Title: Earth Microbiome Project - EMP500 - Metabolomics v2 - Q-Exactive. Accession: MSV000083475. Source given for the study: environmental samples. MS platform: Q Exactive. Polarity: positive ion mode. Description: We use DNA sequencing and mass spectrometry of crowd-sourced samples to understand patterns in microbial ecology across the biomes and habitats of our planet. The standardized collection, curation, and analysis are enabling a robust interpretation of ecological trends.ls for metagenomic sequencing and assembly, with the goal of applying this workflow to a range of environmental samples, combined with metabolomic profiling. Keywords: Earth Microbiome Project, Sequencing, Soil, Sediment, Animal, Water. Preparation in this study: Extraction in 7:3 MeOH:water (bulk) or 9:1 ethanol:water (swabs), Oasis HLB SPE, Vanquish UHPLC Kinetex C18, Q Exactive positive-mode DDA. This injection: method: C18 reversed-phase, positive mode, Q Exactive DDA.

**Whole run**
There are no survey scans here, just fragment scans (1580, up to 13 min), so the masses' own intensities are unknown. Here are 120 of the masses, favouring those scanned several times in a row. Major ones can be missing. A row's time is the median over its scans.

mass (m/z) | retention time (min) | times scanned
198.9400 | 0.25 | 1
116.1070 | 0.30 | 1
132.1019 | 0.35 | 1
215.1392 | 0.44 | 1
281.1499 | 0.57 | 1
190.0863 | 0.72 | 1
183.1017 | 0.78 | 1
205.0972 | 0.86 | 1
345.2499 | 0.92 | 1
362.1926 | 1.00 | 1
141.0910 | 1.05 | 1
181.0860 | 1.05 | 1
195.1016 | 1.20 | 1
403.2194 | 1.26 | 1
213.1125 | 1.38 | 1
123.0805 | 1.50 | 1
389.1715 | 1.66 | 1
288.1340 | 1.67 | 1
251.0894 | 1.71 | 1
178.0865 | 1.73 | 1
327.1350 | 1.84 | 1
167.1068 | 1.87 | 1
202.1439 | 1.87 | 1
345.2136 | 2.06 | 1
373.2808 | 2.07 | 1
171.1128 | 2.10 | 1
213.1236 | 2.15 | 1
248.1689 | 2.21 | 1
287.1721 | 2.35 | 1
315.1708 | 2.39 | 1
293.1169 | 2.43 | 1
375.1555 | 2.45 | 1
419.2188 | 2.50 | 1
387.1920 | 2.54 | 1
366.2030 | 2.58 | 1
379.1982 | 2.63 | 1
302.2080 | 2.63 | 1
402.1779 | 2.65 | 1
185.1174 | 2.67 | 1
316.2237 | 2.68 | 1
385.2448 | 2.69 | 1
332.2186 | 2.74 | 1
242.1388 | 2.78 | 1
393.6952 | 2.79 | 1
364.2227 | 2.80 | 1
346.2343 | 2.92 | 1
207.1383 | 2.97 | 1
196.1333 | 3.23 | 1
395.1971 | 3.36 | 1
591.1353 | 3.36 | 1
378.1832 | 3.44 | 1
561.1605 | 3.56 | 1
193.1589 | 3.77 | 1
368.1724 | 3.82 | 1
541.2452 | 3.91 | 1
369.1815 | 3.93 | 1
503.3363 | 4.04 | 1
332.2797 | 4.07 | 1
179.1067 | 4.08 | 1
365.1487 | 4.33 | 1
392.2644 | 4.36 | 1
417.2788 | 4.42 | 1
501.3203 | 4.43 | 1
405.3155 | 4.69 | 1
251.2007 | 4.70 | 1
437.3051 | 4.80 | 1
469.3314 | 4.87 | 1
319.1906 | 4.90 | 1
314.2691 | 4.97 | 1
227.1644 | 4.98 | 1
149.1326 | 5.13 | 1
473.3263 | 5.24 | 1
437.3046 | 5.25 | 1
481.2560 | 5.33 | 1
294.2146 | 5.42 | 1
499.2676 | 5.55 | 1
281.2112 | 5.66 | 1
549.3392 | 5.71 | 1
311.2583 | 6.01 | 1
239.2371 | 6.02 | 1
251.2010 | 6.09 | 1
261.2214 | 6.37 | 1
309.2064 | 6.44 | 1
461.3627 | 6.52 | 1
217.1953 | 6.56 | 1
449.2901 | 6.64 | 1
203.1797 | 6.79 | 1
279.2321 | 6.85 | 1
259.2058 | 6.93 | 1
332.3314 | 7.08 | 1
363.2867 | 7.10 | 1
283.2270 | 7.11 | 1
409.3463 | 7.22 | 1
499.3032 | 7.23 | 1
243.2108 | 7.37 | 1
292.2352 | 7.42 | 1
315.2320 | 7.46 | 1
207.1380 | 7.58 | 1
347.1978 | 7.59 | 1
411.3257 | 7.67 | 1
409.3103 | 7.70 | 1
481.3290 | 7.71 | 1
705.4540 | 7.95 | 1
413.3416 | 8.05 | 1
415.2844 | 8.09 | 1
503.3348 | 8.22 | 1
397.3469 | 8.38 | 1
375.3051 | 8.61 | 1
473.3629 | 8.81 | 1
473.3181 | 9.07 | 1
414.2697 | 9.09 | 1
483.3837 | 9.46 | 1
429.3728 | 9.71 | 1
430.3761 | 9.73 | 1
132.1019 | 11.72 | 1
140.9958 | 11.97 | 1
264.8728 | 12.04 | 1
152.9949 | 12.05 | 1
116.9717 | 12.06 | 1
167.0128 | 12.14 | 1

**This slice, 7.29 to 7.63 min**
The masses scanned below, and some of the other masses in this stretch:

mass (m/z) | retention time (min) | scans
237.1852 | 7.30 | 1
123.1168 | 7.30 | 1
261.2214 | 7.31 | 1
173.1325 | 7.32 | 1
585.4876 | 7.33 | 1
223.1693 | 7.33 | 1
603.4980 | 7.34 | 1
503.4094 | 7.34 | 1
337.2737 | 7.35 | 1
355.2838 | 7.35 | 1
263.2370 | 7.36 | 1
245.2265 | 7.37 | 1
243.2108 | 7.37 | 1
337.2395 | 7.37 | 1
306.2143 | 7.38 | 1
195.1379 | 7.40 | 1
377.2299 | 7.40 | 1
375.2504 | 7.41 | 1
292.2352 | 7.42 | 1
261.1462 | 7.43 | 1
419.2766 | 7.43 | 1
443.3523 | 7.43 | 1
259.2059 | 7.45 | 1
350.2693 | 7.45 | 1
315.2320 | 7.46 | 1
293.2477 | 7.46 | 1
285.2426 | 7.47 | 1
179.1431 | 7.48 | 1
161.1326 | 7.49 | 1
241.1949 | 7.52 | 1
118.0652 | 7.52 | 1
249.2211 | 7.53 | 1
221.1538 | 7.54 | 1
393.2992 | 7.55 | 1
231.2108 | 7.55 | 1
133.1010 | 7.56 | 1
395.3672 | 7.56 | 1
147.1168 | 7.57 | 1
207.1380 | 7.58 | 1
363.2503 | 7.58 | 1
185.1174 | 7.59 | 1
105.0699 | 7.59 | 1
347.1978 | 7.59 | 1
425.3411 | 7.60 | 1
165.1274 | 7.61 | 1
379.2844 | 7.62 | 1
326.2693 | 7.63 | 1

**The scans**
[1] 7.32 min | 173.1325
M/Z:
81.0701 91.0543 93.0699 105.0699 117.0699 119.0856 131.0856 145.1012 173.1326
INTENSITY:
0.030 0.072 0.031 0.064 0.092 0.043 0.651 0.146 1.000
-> Composition C13H17+; not identified further. (p = 0.99).
Peak formulas, by exact mass: 173.1326 C13H17+ precursor | 145.1012 C11H13+ | 131.0856 C10H11+ | 119.0856 C9H11+ | 117.0699 C9H9+ | 105.0699 C8H9+ | 93.0699 C7H9+ | 91.0543 C7H7+ | 81.0701 C6H9+

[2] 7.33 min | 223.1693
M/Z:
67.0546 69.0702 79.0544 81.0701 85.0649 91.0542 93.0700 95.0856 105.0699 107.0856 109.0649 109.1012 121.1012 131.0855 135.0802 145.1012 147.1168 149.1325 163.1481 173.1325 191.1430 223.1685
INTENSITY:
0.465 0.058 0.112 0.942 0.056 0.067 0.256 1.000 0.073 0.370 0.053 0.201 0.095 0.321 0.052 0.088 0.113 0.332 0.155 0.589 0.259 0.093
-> Composition C14H23O2+; not identified further. (p = 1.00).
Peak formulas, by exact mass: 223.1685 C14H23O2+ precursor | 191.1430 C13H19O+ | 173.1325 C13H17+ | 163.1481 C12H19+ | 149.1325 C11H17+ | 145.1012 C11H13+ | 135.0802 C9H11O+ | 109.1012 C8H13+ | 109.0649 C7H9O+ | 107.0856 C8H11+ | 105.0699 C8H9+ | 95.0856 C7H11+ | 93.0700 C7H9+ | 91.0542 C7H7+ | 85.0649 C5H9O+ | 81.0701 C6H9+ | 79.0544 C6H7+ | 69.0702 C5H9+ | 67.0546 C5H7+

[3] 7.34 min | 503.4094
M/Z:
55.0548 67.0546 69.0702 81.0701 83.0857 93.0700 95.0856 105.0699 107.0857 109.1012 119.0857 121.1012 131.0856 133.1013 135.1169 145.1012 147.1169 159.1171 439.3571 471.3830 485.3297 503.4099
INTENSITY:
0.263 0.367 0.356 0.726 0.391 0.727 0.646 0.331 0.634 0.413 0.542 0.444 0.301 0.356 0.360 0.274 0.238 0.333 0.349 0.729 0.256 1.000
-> Composition C32H55O4+; not identified further. (p = 0.95).
Peak formulas, by exact mass: 503.4099 C32H55O4+ precursor | 471.3830 C31H51O3+ | 439.3571 C30H47O2+ | 159.1171 C12H15+ | 145.1012 C11H13+ | 131.0856 C10H11+ | 119.0857 C9H11+ | 109.1012 C8H13+ | 107.0857 C8H11+ | 105.0699 C8H9+ | 95.0856 C7H11+ | 93.0700 C7H9+ | 83.0857 C6H11+ | 81.0701 C6H9+ | 69.0702 C5H9+ | 67.0546 C5H7+ | 55.0548 C4H7+

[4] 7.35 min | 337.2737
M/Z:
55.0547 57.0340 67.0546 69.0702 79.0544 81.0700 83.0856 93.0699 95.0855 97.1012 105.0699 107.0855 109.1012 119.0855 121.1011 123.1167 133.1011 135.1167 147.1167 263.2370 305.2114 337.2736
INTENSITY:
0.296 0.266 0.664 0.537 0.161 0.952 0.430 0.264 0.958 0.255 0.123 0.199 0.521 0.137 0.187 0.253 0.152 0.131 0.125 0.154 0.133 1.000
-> Composition C21H37O3+; not identified further. (p = 1.00).
Peak formulas, by exact mass: 337.2736 C21H37O3+ precursor | 263.2370 C18H31O+ | 123.1167 C9H15+ | 119.0855 C9H11+ | 109.1012 C8H13+ | 107.0855 C8H11+ | 105.0699 C8H9+ | 97.1012 C7H13+ | 95.0855 C7H11+ | 93.0699 C7H9+ | 83.0856 C6H11+ | 81.0700 C6H9+ | 79.0544 C6H7+ | 69.0702 C5H9+ | 67.0546 C5H7+ | 57.0340 C3H5O+ | 55.0547 C4H7+

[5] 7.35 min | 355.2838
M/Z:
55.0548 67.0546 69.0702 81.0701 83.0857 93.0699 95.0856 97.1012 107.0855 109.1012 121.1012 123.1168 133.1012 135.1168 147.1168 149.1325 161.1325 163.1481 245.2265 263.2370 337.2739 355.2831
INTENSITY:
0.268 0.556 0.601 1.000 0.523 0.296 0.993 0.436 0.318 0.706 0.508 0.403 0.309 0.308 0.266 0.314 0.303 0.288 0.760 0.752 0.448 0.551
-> Likely formula C21H38O4 ([M+H]+, ion C21H39O4+). (p = 0.97).
Peak formulas, by exact mass: 355.2831 C21H39O4+ precursor | 337.2739 C21H37O3+ | 263.2370 C18H31O+ | 245.2265 C18H29+ | 163.1481 C12H19+ | 161.1325 C12H17+ | 149.1325 C11H17+ | 123.1168 C9H15+ | 109.1012 C8H13+ | 107.0855 C8H11+ | 97.1012 C7H13+ | 95.0856 C7H11+ | 93.0699 C7H9+ | 83.0857 C6H11+ | 81.0701 C6H9+ | 69.0702 C5H9+ | 67.0546 C5H7+ | 55.0548 C4H7+

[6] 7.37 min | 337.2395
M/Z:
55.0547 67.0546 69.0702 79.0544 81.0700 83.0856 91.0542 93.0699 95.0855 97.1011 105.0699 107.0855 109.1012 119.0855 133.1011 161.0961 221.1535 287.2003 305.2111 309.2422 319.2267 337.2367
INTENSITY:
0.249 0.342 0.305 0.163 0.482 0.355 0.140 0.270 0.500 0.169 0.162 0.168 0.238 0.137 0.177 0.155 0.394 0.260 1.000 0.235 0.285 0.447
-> Tentative composition C20H33O4+. (p = 0.80).
Peak formulas, by exact mass: 337.2367 C20H33O4+ precursor | 319.2267 C20H31O3+ | 309.2422 C19H33O3+ | 305.2111 C19H29O3+ | 287.2003 C19H27O2+ | 221.1535 C14H21O2+ | 161.0961 C11H13O+ | 119.0855 C9H11+ | 109.1012 C8H13+ | 107.0855 C8H11+ | 105.0699 C8H9+ | 97.1011 C7H13+ | 95.0855 C7H11+ | 93.0699 C7H9+ | 91.0542 C7H7+ | 83.0856 C6H11+ | 81.0700 C6H9+ | 79.0544 C6H7+ | 69.0702 C5H9+ | 67.0546 C5H7+ | 55.0547 C4H7+

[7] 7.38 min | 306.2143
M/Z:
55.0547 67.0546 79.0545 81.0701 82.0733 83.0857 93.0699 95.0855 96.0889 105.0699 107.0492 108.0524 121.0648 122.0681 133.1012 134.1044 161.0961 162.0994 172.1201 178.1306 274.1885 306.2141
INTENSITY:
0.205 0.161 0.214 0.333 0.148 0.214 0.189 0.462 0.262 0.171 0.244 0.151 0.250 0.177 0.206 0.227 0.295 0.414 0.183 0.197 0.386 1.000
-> Tentative composition C19H29O3+. The selected precursor is its M+1 isotope peak. (p = 0.63)

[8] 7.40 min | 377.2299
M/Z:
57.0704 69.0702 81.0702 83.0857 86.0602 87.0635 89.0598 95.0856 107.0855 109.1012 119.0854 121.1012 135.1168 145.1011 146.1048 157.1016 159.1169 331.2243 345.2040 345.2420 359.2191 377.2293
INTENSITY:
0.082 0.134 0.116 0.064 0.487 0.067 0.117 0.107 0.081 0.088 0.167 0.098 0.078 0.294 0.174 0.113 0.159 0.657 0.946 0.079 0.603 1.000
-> Likely formula C20H34O5 ([M+Na]+, ion C20H34NaO5+). (p = 0.75).
Peak formulas, by exact mass: 377.2293 C20H34NaO5+ precursor | 359.2191 C20H32NaO4+ | 345.2040 C19H30NaO4+ | 331.2243 C19H32NaO3+ | 159.1169 C12H15+ | 157.1016 C12H13+ | 145.1011 C11H13+ | 119.0854 C9H11+ | 109.1012 C8H13+ | 107.0855 C8H11+ | 95.0856 C7H11+ | 83.0857 C6H11+ | 81.0702 C6H9+ | 69.0702 C5H9+ | 57.0704 C4H9+

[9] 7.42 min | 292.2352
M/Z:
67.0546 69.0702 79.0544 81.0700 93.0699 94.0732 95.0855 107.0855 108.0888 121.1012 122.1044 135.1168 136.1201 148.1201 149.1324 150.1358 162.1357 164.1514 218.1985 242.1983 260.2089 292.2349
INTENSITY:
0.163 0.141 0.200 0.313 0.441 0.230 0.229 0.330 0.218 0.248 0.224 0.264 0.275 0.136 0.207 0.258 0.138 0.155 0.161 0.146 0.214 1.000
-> Composition C19H31O2+; not identified further. The selected precursor is its M+1 isotope peak. (p = 0.98)

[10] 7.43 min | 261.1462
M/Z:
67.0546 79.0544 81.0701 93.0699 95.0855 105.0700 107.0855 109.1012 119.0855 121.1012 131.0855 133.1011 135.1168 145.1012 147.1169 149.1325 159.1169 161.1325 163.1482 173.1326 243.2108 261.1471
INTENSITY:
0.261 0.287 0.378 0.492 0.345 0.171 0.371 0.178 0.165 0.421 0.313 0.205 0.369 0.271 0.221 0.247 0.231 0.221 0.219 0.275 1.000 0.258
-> Tentative composition C14H22NaO3+. (p = 0.54).
Peak formulas, by exact mass: 261.1471 C14H22NaO3+ precursor | 173.1326 C13H17+ | 163.1482 C12H19+ | 161.1325 C12H17+ | 159.1169 C12H15+ | 149.1325 C11H17+ | 145.1012 C11H13+ | 131.0855 C10H11+ | 119.0855 C9H11+ | 109.1012 C8H13+ | 107.0855 C8H11+ | 105.0700 C8H9+ | 95.0855 C7H11+ | 93.0699 C7H9+ | 81.0701 C6H9+ | 79.0544 C6H7+ | 67.0546 C5H7+

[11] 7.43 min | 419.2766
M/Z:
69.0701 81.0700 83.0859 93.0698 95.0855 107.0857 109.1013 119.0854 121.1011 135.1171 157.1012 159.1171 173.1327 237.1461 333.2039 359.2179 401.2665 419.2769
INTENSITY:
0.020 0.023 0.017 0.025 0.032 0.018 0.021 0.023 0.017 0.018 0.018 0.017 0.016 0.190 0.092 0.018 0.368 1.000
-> Likely formula C23H40O5 ([M+Na]+, ion C23H40NaO5+). (p = 0.93). Likely class: Fatty Acyls.
Structure candidates for C23H40O5 [M+Na]+, most likely first: CCCCC(O)C(C)(C)C=CC1C(O)CC(=O)C1CCCCCCC(=O)OC 0.06 | CCC=C(C)CC(C)C(=O)C(C)C1(O)OC(C(C)C(=O)CC)C(C)C(O)C1C 0.03 | CCCCC(C)(O)CC=CC1CCC(=O)C1CCCCCCC(=O)C(O)OC 0.03 | none of these 0.88
Peak formulas, by exact mass: 419.2769 C23H40NaO5+ precursor | 401.2665 C23H38NaO4+ | 333.2039 C18H30NaO4+ | 237.1461 C12H22NaO3+ | 173.1327 C13H17+ | 159.1171 C12H15+ | 157.1012 C12H13+ | 119.0854 C9H11+ | 109.1013 C8H13+ | 107.0857 C8H11+ | 95.0855 C7H11+ | 93.0698 C7H9+ | 83.0859 C6H11+ | 81.0700 C6H9+ | 69.0701 C5H9+

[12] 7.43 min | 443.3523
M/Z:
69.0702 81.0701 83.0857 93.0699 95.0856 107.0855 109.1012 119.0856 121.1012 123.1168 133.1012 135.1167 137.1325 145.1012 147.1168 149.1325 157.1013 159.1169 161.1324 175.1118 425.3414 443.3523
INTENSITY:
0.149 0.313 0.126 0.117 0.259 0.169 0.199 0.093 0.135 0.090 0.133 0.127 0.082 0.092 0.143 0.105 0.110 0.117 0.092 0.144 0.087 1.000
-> Likely formula C29H46O3 ([M+H]+, ion C29H47O3+). (p = 0.80).
Peak formulas, by exact mass: 443.3523 C29H47O3+ precursor | 425.3414 C29H45O2+ | 175.1118 C12H15O+ | 161.1324 C12H17+ | 159.1169 C12H15+ | 157.1013 C12H13+ | 149.1325 C11H17+ | 145.1012 C11H13+ | 137.1325 C10H17+ | 123.1168 C9H15+ | 119.0856 C9H11+ | 109.1012 C8H13+ | 107.0855 C8H11+ | 95.0856 C7H11+ | 93.0699 C7H9+ | 83.0857 C6H11+ | 81.0701 C6H9+ | 69.0702 C5H9+

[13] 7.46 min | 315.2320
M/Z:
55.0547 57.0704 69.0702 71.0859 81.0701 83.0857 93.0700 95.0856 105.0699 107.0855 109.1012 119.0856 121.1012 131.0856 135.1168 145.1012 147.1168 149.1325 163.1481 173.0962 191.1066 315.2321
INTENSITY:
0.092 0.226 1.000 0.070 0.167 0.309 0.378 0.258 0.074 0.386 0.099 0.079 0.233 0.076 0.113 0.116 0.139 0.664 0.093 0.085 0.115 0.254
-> Composition C21H31O2+; not identified further. (p = 1.00).
Peak formulas, by exact mass: 315.2321 C21H31O2+ precursor | 191.1066 C12H15O2+ | 173.0962 C12H13O+ | 163.1481 C12H19+ | 149.1325 C11H17+ | 145.1012 C11H13+ | 131.0856 C10H11+ | 119.0856 C9H11+ | 109.1012 C8H13+ | 107.0855 C8H11+ | 105.0699 C8H9+ | 95.0856 C7H11+ | 93.0700 C7H9+ | 83.0857 C6H11+ | 81.0701 C6H9+ | 71.0859 C5H11+ | 69.0702 C5H9+ | 57.0704 C4H9+ | 55.0547 C4H7+

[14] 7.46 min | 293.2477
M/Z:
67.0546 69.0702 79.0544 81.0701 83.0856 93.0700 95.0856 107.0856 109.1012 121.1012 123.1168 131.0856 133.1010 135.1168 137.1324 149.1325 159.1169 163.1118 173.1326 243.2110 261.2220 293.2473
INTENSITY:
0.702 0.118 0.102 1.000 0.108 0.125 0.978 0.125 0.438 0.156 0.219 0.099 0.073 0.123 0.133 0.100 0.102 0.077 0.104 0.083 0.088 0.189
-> A weak lead: FA 18:3 methyl ester, C19H32O2, [M+H]+. (p = 0.59).
Peak formulas, by exact mass: 293.2473 C19H33O2+ precursor | 261.2220 C18H29O+ | 243.2110 C18H27+ | 163.1118 C11H15O+ | 159.1169 C12H15+ | 149.1325 C11H17+ | 137.1324 C10H17+ | 131.0856 C10H11+ | 123.1168 C9H15+ | 109.1012 C8H13+ | 107.0856 C8H11+ | 95.0856 C7H11+ | 93.0700 C7H9+ | 83.0856 C6H11+ | 81.0701 C6H9+ | 79.0544 C6H7+ | 69.0702 C5H9+ | 67.0546 C5H7+

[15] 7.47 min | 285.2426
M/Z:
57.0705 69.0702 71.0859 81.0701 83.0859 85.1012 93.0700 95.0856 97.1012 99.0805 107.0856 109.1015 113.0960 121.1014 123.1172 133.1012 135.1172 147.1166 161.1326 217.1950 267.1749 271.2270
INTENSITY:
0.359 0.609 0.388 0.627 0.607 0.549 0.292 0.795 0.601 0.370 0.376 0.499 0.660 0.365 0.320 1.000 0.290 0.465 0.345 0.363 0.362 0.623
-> Likely formula C17H32O3 ([M+H]+, ion C17H33O3+). (p = 0.87).
Structure candidates for C17H32O3 [M+H]+, most likely first: methyl 12-oxohexadecanoate, CCCCC(=O)CCCCCCCCCCC(=O)OC 0.10 | methyl 11-oxohexadecanoate, CCCCCC(=O)CCCCCCCCCC(=O)OC 0.03 | none of these 0.87
Peak formulas, by exact mass: 271.2270 C16H31O3+ | 217.1950 C16H25+ | 123.1172 C9H15+ | 113.0960 C7H13O+ | 109.1015 C8H13+ | 107.0856 C8H11+ | 99.0805 C6H11O+ | 97.1012 C7H13+ | 95.0856 C7H11+ | 93.0700 C7H9+ | 85.1012 C6H13+ | 83.0859 C6H11+ | 81.0701 C6H9+ | 71.0859 C5H11+ | 69.0702 C5H9+ | 57.0705 C4H9+

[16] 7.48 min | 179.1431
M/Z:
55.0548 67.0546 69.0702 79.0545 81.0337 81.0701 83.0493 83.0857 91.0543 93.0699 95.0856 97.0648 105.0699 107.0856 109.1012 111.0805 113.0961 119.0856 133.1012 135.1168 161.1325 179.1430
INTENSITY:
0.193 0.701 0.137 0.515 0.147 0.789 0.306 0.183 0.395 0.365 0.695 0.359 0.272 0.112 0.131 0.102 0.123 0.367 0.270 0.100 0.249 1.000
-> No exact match. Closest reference: FA 18:2 ([M+H-H2O]+ 263.2369), shifted by -84.0939 (-C6H12). That gives C12H19O+.
Peak formulas, by exact mass: 179.1430 C12H19O+ precursor | 161.1325 C12H17+ | 119.0856 C9H11+ | 111.0805 C7H11O+ | 109.1012 C8H13+ | 107.0856 C8H11+ | 105.0699 C8H9+ | 97.0648 C6H9O+ | 95.0856 C7H11+ | 93.0699 C7H9+ | 91.0543 C7H7+ | 83.0857 C6H11+ | 83.0493 C5H7O+ | 81.0701 C6H9+ | 79.0545 C6H7+ | 69.0702 C5H9+ | 67.0546 C5H7+ | 55.0548 C4H7+

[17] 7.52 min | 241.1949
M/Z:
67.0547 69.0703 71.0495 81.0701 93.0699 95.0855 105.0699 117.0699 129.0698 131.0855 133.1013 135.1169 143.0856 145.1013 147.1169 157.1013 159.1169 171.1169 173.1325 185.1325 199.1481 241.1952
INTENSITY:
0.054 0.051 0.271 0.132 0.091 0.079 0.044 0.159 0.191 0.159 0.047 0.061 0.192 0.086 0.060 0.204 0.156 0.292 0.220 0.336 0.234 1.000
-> Tentative composition C18H25+. (p = 0.80).
Peak formulas, by exact mass: 241.1952 C18H25+ precursor | 199.1481 C15H19+ | 185.1325 C14H17+ | 173.1325 C13H17+ | 171.1169 C13H15+ | 159.1169 C12H15+ | 157.1013 C12H13+ | 145.1013 C11H13+ | 143.0856 C11H11+ | 131.0855 C10H11+ | 129.0698 C10H9+ | 117.0699 C9H9+ | 105.0699 C8H9+ | 95.0855 C7H11+ | 93.0699 C7H9+ | 81.0701 C6H9+ | 69.0703 C5H9+ | 67.0547 C5H7+

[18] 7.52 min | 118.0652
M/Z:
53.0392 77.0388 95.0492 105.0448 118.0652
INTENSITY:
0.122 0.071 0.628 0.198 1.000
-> Tentative composition C8H8N+.

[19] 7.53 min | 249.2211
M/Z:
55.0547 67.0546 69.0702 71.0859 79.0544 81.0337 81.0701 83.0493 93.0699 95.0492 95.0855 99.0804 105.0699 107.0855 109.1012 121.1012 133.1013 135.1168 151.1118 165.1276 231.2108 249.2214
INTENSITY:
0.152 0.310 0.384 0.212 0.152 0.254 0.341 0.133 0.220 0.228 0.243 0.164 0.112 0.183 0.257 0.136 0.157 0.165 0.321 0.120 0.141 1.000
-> Composition C17H29O+; not identified further. (p = 1.00).
Peak formulas, by exact mass: 249.2214 C17H29O+ precursor | 231.2108 C17H27+ | 165.1276 C11H17O+ | 151.1118 C10H15O+ | 109.1012 C8H13+ | 107.0855 C8H11+ | 105.0699 C8H9+ | 99.0804 C6H11O+ | 95.0855 C7H11+ | 95.0492 C6H7O+ | 93.0699 C7H9+ | 83.0493 C5H7O+ | 81.0701 C6H9+ | 81.0337 C5H5O+ | 79.0544 C6H7+ | 71.0859 C5H11+ | 69.0702 C5H9+ | 67.0546 C5H7+ | 55.0547 C4H7+

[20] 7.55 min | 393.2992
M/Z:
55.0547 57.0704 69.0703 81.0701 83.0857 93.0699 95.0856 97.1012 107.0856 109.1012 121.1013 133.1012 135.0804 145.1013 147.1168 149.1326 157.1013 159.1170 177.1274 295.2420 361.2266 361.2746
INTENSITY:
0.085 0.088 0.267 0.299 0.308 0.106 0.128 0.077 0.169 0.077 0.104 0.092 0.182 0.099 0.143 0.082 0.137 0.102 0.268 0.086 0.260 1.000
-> Composition C24H41O4+; not identified further. (p = 0.99).
Peak formulas, by exact mass: 361.2746 C23H37O3+ | 295.2420 C22H31+ | 177.1274 C12H17O+ | 159.1170 C12H15+ | 157.1013 C12H13+ | 149.1326 C11H17+ | 145.1013 C11H13+ | 135.0804 C9H11O+ | 109.1012 C8H13+ | 107.0856 C8H11+ | 97.1012 C7H13+ | 95.0856 C7H11+ | 93.0699 C7H9+ | 83.0857 C6H11+ | 81.0701 C6H9+ | 69.0703 C5H9+ | 57.0704 C4H9+ | 55.0547 C4H7+

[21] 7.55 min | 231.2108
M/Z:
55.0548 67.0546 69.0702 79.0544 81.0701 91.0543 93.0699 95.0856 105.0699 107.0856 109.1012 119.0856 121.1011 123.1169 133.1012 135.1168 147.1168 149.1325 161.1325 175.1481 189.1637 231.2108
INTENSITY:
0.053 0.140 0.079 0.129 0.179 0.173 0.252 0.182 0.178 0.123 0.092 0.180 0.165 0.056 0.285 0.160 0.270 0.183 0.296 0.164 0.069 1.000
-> Composition C17H27+; not identified further. (p = 1.00).
Peak formulas, by exact mass: 231.2108 C17H27+ precursor | 189.1637 C14H21+ | 175.1481 C13H19+ | 161.1325 C12H17+ | 149.1325 C11H17+ | 123.1169 C9H15+ | 119.0856 C9H11+ | 109.1012 C8H13+ | 107.0856 C8H11+ | 105.0699 C8H9+ | 95.0856 C7H11+ | 93.0699 C7H9+ | 91.0543 C7H7+ | 81.0701 C6H9+ | 79.0544 C6H7+ | 69.0702 C5H9+ | 67.0546 C5H7+ | 55.0548 C4H7+

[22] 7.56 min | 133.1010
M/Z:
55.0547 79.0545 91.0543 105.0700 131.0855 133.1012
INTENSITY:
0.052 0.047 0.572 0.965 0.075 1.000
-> Composition C10H13+; not identified further. (p = 1.00).
Peak formulas, by exact mass: 105.0700 C8H9+ | 91.0543 C7H7+ | 79.0545 C6H7+ | 55.0547 C4H7+

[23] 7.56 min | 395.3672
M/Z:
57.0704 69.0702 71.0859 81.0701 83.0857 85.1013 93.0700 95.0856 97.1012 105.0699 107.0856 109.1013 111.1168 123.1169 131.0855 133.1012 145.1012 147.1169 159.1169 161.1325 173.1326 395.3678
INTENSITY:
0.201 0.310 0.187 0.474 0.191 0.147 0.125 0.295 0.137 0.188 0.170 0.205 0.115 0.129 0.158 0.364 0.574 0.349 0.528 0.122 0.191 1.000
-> Likely formula C29H50O2 ([M+H-2H2O]+, ion C29H47+). (p = 0.86). Likely class: Steroids and steroid derivatives.
Peak formulas, by exact mass: 395.3678 C29H47+ precursor | 173.1326 C13H17+ | 161.1325 C12H17+ | 159.1169 C12H15+ | 145.1012 C11H13+ | 131.0855 C10H11+ | 123.1169 C9H15+ | 111.1168 C8H15+ | 109.1013 C8H13+ | 107.0856 C8H11+ | 105.0699 C8H9+ | 97.1012 C7H13+ | 95.0856 C7H11+ | 93.0700 C7H9+ | 85.1013 C6H13+ | 83.0857 C6H11+ | 81.0701 C6H9+ | 71.0859 C5H11+ | 69.0702 C5H9+ | 57.0704 C4H9+

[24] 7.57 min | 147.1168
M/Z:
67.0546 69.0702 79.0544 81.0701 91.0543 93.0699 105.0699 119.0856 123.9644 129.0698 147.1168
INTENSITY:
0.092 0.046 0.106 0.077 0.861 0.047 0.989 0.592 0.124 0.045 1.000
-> Composition C11H15+; not identified further. (p = 1.00).
Peak formulas, by exact mass: 119.0856 C9H11+ | 105.0699 C8H9+ | 93.0699 C7H9+ | 91.0543 C7H7+ | 81.0701 C6H9+ | 79.0544 C6H7+ | 69.0702 C5H9+ | 67.0546 C5H7+

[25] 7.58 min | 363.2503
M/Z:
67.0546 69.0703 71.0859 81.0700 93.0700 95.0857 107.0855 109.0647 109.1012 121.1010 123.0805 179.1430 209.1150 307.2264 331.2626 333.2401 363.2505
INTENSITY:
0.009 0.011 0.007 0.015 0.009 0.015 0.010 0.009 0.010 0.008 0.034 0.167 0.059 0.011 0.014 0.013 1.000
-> Tentative composition C20H36NaO4+. (p = 0.70).
Peak formulas, by exact mass: 363.2505 C20H36NaO4+ precursor | 333.2401 C19H34NaO3+ | 307.2264 C19H31O3+ | 209.1150 C10H18NaO3+ | 179.1430 C12H19O+ | 123.0805 C8H11O+ | 109.1012 C8H13+ | 109.0647 C7H9O+ | 107.0855 C8H11+ | 95.0857 C7H11+ | 93.0700 C7H9+ | 81.0700 C6H9+ | 71.0859 C5H11+ | 69.0703 C5H9+ | 67.0546 C5H7+

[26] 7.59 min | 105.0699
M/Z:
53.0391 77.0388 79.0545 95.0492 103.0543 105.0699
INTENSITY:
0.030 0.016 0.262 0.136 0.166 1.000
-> Composition C8H9+; not identified further.

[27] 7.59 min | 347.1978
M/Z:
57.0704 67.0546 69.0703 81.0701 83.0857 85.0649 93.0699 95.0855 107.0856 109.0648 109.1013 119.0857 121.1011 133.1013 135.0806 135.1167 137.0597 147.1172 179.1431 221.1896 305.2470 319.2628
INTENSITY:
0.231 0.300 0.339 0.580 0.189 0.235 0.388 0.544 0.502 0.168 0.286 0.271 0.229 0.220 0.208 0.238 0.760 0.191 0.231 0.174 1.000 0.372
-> Fragments with one fitting formula: 137.0597 C8H9O2+, 135.0806 C9H11O+, 119.0857 C9H11+, 109.1013 C8H13+, 109.0648 C7H9O+, 107.0856 C8H11+, 95.0855 C7H11+, 93.0699 C7H9+, 85.0649 C5H9O+, 83.0857 C6H11+, 81.0701 C6H9+, 69.0703 C5H9+, 67.0546 C5H7+, 57.0704 C4H9+.

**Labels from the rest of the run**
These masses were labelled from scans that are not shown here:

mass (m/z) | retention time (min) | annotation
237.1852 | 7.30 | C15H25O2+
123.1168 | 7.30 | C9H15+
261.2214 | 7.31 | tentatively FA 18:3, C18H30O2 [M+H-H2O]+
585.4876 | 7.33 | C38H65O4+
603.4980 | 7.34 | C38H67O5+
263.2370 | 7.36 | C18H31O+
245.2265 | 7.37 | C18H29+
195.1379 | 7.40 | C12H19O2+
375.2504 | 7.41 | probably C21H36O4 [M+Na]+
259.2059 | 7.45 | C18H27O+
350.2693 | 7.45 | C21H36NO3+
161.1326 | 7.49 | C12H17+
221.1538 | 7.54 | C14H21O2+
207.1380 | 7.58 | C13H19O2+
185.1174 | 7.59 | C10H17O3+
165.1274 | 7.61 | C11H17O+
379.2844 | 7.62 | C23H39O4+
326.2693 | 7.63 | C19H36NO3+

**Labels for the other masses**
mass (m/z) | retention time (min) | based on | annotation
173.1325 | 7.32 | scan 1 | C13H17+
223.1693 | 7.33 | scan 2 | C14H23O2+
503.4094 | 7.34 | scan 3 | C32H55O4+
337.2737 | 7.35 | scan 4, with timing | probably [M+H-H2O]+ of the molecule that gives 355.2838 (C21H38O4)
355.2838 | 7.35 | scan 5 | probably C21H38O4 [M+H]+
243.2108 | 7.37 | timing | probably [M+H-2H2O]+ of the molecule that gives 261.2214 (tentatively FA 18:3)
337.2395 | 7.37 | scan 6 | tentatively C20H33O4+
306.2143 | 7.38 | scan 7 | perhaps an isotope peak of C19H29O3+
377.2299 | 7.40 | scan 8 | probably C20H34O5 [M+Na]+
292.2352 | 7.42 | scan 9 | perhaps an isotope peak of C19H31O2+
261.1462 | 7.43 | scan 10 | tentatively C14H22NaO3+
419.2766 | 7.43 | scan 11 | probably C23H40O5 [M+Na]+
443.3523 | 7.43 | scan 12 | probably C29H46O3 [M+H]+
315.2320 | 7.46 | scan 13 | C21H31O2+
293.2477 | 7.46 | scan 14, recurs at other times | tentatively FA 18:3 methyl ester, C19H32O2 [M+H]+ (perhaps background, or a peak's tail)
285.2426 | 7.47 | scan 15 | probably C17H32O3 [M+H]+
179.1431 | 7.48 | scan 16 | C12H19O+
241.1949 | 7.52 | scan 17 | tentatively C18H25+
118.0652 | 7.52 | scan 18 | tentatively C8H8N+
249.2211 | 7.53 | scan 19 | C17H29O+
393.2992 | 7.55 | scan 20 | C24H41O4+
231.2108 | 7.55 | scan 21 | C17H27+
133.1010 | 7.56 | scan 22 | C10H13+
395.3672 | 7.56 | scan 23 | probably C29H50O2 [M+H-2H2O]+
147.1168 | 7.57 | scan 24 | C11H15+
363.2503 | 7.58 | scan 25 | tentatively C20H36NaO4+
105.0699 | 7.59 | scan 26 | probably C8H9+
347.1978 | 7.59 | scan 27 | no label
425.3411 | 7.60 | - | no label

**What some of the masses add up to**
- At 7.31 min, 2 masses probably come from one molecule, tentatively FA 18:3 (C18H30O2): 261.2214 [M+H-H2O]+ and 243.2108 [M+H-2H2O]+.
- At 7.35 min, 2 masses probably come from one molecule, C21H38O4: 355.2838 [M+H]+ and 337.2737 [M+H-H2O]+.